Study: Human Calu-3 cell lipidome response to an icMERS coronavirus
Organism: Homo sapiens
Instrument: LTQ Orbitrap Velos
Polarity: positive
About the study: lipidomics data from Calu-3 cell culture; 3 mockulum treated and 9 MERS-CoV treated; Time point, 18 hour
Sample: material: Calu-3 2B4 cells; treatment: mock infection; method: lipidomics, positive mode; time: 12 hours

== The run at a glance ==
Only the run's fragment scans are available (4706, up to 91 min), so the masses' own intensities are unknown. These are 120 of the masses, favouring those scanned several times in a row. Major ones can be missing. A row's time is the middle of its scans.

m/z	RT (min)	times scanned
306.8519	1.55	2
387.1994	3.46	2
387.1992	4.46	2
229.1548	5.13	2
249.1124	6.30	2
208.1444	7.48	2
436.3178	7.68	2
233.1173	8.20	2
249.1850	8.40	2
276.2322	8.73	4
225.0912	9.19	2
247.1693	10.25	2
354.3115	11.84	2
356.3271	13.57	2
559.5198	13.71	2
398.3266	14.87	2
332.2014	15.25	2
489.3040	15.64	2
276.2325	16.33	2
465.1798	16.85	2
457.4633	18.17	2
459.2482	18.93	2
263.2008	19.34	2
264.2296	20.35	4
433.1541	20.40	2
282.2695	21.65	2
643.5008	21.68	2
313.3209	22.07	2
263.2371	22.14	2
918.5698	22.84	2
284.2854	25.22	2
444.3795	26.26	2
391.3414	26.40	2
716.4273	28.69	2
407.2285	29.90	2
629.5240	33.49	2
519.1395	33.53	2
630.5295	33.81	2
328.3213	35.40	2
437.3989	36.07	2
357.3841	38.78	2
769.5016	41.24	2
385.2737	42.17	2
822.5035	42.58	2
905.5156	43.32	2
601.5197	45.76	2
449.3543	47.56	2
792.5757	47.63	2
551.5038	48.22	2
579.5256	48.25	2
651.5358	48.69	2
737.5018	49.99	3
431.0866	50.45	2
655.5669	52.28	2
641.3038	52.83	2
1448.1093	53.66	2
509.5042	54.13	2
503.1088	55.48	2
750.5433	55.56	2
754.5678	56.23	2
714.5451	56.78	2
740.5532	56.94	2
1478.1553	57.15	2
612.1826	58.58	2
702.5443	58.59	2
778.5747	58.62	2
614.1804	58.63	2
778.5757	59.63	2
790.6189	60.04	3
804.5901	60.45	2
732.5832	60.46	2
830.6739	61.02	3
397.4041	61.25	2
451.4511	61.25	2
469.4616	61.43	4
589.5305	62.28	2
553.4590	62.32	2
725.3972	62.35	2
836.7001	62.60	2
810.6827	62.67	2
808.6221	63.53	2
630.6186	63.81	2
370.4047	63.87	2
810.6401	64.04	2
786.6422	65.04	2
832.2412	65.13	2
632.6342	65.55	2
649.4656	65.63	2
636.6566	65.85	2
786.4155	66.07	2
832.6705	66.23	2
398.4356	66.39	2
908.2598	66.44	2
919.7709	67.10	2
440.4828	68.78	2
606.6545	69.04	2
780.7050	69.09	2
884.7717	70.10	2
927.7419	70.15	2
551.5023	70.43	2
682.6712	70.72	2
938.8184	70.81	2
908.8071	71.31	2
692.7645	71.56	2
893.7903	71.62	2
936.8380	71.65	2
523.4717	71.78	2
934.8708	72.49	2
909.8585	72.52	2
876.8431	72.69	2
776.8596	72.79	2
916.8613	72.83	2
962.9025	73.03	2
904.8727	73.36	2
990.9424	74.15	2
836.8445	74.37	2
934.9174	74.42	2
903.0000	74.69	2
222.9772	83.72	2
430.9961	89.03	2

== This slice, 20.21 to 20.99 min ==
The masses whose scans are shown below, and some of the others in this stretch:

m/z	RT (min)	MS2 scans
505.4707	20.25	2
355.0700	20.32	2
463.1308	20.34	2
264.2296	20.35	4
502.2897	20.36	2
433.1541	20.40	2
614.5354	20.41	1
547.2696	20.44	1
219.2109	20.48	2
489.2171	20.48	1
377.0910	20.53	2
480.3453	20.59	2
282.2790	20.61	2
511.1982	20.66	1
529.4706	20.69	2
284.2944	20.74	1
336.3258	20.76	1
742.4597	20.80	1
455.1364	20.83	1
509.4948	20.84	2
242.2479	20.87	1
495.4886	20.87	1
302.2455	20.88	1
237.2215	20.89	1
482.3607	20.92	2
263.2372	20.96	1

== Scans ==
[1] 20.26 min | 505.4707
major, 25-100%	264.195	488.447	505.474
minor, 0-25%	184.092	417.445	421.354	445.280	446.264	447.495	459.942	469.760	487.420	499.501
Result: Ion formula probably C30H62N2NaO2+. Another ion of the same compound would help confirm this.

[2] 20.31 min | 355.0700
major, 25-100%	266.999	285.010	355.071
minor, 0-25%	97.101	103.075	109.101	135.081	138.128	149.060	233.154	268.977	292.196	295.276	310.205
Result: Likely siloxane background ion. Confidence 0.95.

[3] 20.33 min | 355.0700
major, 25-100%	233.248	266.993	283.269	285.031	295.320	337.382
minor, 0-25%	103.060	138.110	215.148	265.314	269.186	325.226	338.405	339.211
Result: Likely siloxane background ion. This scan alone may not settle the call. Confidence 0.93.

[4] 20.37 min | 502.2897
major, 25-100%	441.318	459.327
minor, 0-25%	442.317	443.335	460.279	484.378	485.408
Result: The ion is C23H46NNaO7P+. This scan alone may not settle the call. Some main peaks are unassigned, so the spectrum may be mixed.

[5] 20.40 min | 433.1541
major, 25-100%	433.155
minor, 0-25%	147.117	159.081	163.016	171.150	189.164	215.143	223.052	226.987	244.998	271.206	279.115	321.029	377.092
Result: Mass differences fit C4H8 to 377.092. Fragments with one fitting formula: 171.150 C9H19N2O+, 147.117 C11H15+. Ranked ion formulas (unconfirmed): C24H27NaO4P+ 0.18. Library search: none.

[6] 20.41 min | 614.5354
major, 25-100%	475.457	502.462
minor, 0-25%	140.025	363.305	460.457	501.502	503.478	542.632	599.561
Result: Likely inorganic or metal-containing ion. This scan alone may not settle the call. Confidence 0.78.

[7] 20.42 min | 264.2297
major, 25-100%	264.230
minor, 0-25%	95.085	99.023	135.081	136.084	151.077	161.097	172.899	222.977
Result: Formula: undetermined. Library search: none.

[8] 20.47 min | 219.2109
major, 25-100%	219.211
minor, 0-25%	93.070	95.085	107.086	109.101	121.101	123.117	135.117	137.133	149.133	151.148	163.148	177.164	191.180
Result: The ion is C16H27+. Confidence 1.00.
Peaks: 93.070 = C7H9+ | 95.085 = C7H11+ | 107.086 = C8H11+ | 109.101 = C8H13+ | 121.101 = C9H13+ (loss of C7H14) | 123.117 = C9H15+ (loss of C7H12) | 135.117 = C10H15+ (loss of C6H12) | 137.133 = C10H17+ (loss of C6H10) | 149.133 = C11H17+ (loss of C5H10) | 151.148 = C11H19+ (loss of C5H8) | 163.148 = C12H19+ (loss of C4H8) | 177.164 = C13H21+ (loss of C3H6) | 191.180 = C14H23+ (loss of C2H4) | 219.211 = precursor

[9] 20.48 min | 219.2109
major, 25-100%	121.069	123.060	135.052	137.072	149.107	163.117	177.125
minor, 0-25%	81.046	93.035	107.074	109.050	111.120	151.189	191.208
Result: The ion is C16H27+. This scan alone may not settle the call. Some main peaks are unassigned, so the spectrum may be mixed.

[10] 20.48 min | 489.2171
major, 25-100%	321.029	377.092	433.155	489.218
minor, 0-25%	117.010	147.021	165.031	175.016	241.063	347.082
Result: Mass differences fit C4H8 to 433.155. Ranked ion formulas (unconfirmed): C23H39O7P2+ 0.39; C28H35NaO4P+ 0.09. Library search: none.

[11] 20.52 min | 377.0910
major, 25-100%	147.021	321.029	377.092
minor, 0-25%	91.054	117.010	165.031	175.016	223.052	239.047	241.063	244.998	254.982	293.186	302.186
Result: Likely metal adduct ion. Confidence 0.66.

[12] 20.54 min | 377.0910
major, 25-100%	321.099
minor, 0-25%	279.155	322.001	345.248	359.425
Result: Probably not a sample metabolite as such: calcium adduct ion, CaC17H21O7+. This scan alone may not settle the call. Confidence 0.67.

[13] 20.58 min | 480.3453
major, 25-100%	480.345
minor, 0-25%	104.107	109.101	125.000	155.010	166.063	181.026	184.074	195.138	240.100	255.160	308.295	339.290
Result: C24H51NO6P+; most likely C24H50NO6P as [M+H]+. No structure assigned. Confidence 0.92. Class: Glycerophospholipids.
Peaks: 104.107 = C5H14NO+ | 125.000 = C2H6O4P+ | 181.026 = C5H10O5P+ | 184.074 = C5H15NO4P+ | 240.100 = C8H19NO5P+ | 308.295 = C20H38NO+ | 339.290 = C21H39O3+ | 480.345 = precursor

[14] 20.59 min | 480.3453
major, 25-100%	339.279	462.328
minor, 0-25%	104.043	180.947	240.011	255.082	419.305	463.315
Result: Ion formula probably C24H51NO6P+. This scan alone may not settle the call.

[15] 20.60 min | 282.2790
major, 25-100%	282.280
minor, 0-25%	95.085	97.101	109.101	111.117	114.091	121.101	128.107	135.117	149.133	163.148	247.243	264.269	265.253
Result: Tentatively the lipid FA 18:1 amide (C18H35NO, [M+H]+). Confidence 0.61.
Peaks: 95.085 = C7H11+ | 97.101 = C7H13+ | 109.101 = C8H13+ | 111.117 = C8H15+ | 114.091 = C6H12NO+ | 121.101 = C9H13+ | 128.107 = C7H14NO+ | 135.117 = C10H15+ | 149.133 = C11H17+ | 247.243 = C18H31+ (loss of H2O + NH3) | 264.269 = C18H34N+ (loss of H2O) | 265.253 = C18H33O+ (loss of NH3) | 282.280 = precursor

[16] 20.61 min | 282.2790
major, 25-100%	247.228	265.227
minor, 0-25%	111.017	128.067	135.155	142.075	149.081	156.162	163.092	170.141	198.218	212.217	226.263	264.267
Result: Ion formula probably C18H36NO+. Some main peaks are unassigned, so the spectrum may be mixed.

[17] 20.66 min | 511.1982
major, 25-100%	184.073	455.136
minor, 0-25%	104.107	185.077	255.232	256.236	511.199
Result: Mass differences fit C4H8 to 455.136. Fragments with one fitting formula: 104.107 C5H14NO+. Formula: undetermined. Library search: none.

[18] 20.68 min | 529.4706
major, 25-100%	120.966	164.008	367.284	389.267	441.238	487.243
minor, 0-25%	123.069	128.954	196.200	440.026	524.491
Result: Ion formula probably C32H62N2NaO2+. Another ion of the same compound would help confirm this. Some main peaks are unassigned, so the spectrum may be mixed.

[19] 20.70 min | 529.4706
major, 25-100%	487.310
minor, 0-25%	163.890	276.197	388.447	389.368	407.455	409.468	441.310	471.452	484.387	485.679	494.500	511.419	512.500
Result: The ion is C32H62N2NaO2+. Another ion of the same compound would help confirm this. Some main peaks are unassigned, so the spectrum may be mixed.

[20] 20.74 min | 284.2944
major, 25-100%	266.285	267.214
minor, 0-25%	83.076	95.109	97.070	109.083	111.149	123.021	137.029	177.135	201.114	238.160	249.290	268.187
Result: Ion formula probably C18H38NO+. Confidence 0.84.
Peaks: 266.285 = C18H36N+ (loss of H2O)

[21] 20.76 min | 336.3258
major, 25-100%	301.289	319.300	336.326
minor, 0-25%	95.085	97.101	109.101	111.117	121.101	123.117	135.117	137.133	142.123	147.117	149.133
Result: The ion is C22H42NO+. Confidence 0.98.
Peaks: 95.085 = C7H11+ | 97.101 = C7H13+ | 109.101 = C8H13+ | 111.117 = C8H15+ | 121.101 = C9H13+ | 123.117 = C9H15+ | 135.117 = C10H15+ | 137.133 = C10H17+ | 142.123 = C8H16NO+ | 147.117 = C11H15+ | 149.133 = C11H17+ | 301.289 = C22H37+ (loss of H2O + NH3) | 319.300 = C22H39O+ (loss of NH3) | 336.326 = precursor

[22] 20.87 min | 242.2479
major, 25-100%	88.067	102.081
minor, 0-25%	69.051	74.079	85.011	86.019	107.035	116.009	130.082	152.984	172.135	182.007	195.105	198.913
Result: Ion formula probably C15H32NO+. This scan alone may not settle the call.

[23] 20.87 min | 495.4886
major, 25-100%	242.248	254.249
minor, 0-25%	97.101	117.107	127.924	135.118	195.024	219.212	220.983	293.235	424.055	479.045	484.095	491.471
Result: Ranked ion formulas (unconfirmed): C31H63N2O2+ 0.52. The first would be C31H62N2O2 as [M+H]+. Under C31H63N2O2+: assigned ions: 254.249 C16H32NO+, 242.248 C15H32NO+, 219.212 C16H27+, 135.118 C10H15+, 97.101 C7H13+. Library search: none.

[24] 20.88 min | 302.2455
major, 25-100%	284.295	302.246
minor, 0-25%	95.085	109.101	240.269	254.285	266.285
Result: The ion is C18H33NNaO+. Another ion of the same compound would help confirm this.

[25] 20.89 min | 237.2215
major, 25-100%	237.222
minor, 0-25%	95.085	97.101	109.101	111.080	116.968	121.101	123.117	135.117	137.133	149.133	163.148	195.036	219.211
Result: The ion is C16H29O+. Confidence 0.99.
Peaks: 95.085 = C7H11+ | 97.101 = C7H13+ | 109.101 = C8H13+ | 111.080 = C7H11O+ | 121.101 = C9H13+ | 123.117 = C9H15+ | 135.117 = C10H15+ | 137.133 = C10H17+ | 149.133 = C11H17+ (loss of C5H12O) | 163.148 = C12H19+ (loss of C4H10O) | 219.211 = C16H27+ (loss of H2O) | 237.222 = precursor

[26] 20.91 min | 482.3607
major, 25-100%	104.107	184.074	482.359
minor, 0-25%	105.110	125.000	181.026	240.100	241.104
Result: Lipid LPC O-16:0 (C24H52NO6P, [M+H]+), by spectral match. Could also be PC O-16:0.
Peaks: 104.107 = C5H14NO+ | 125.000 = C2H6O4P+ | 181.026 = C5H10O5P+ | 184.074 = C5H15NO4P+ | 240.100 = C8H19NO5P+ | 482.359 = precursor

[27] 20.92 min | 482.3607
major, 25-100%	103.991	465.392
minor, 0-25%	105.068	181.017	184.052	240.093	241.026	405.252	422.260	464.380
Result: The ion is C24H53NO6P+. This scan alone may not settle the call.

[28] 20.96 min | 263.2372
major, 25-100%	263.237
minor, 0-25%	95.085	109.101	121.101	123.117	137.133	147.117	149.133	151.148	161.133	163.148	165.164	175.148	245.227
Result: Probably FA 18:2, C18H32O2, as [M+H-H2O]+. Confidence 0.72.
Peaks: 95.085 = C7H11+ | 109.101 = C8H13+ | 121.101 = C9H13+ | 123.117 = C9H15+ | 137.133 = C10H17+ | 147.117 = C11H15+ | 149.133 = C11H17+ | 151.148 = C11H19+ | 161.133 = C12H17+ | 163.148 = C12H19+ | 165.164 = C12H21+ (loss of C6H10O) | 175.148 = C13H19+ (loss of C5H12O) | 245.227 = C18H29+ (loss of H2O) | 263.237 = precursor

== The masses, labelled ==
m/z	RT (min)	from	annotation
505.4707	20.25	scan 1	tentatively C30H62N2NaO2+
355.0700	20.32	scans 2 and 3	probably a siloxane background ion
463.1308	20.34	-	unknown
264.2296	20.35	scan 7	unknown
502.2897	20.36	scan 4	probably C23H46NNaO7P+ (the spectrum may be mixed)
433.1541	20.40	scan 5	unknown
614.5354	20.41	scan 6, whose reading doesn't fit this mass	unknown
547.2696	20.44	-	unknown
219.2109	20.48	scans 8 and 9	C16H27+
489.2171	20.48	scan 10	unknown
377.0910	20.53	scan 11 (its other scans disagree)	probably a metal adduct ion
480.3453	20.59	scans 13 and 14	probably C24H50NO6P [M+H]+
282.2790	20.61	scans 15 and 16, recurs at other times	tentatively FA 18:1 amide, C18H35NO [M+H]+, usually a lab contaminant (perhaps background, or a peak's tail)
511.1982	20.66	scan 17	unknown
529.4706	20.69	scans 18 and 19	tentatively C32H62N2NaO2+ (the spectrum may be mixed)
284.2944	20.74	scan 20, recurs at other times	tentatively C18H38NO+ (perhaps background, or a peak's tail)
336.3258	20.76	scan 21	C22H42NO+
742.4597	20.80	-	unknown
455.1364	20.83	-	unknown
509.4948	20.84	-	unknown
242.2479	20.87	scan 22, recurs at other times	tentatively C15H32NO+ (perhaps background, or a peak's tail)
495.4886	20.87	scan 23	unknown
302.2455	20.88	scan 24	probably C18H33NNaO+
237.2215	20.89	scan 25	C16H29O+
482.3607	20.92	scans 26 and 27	putatively LPC O-16:0 or an isomer, C24H52NO6P [M+H]+
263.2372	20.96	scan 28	likely FA 18:2, C18H32O2 [M+H-H2O]+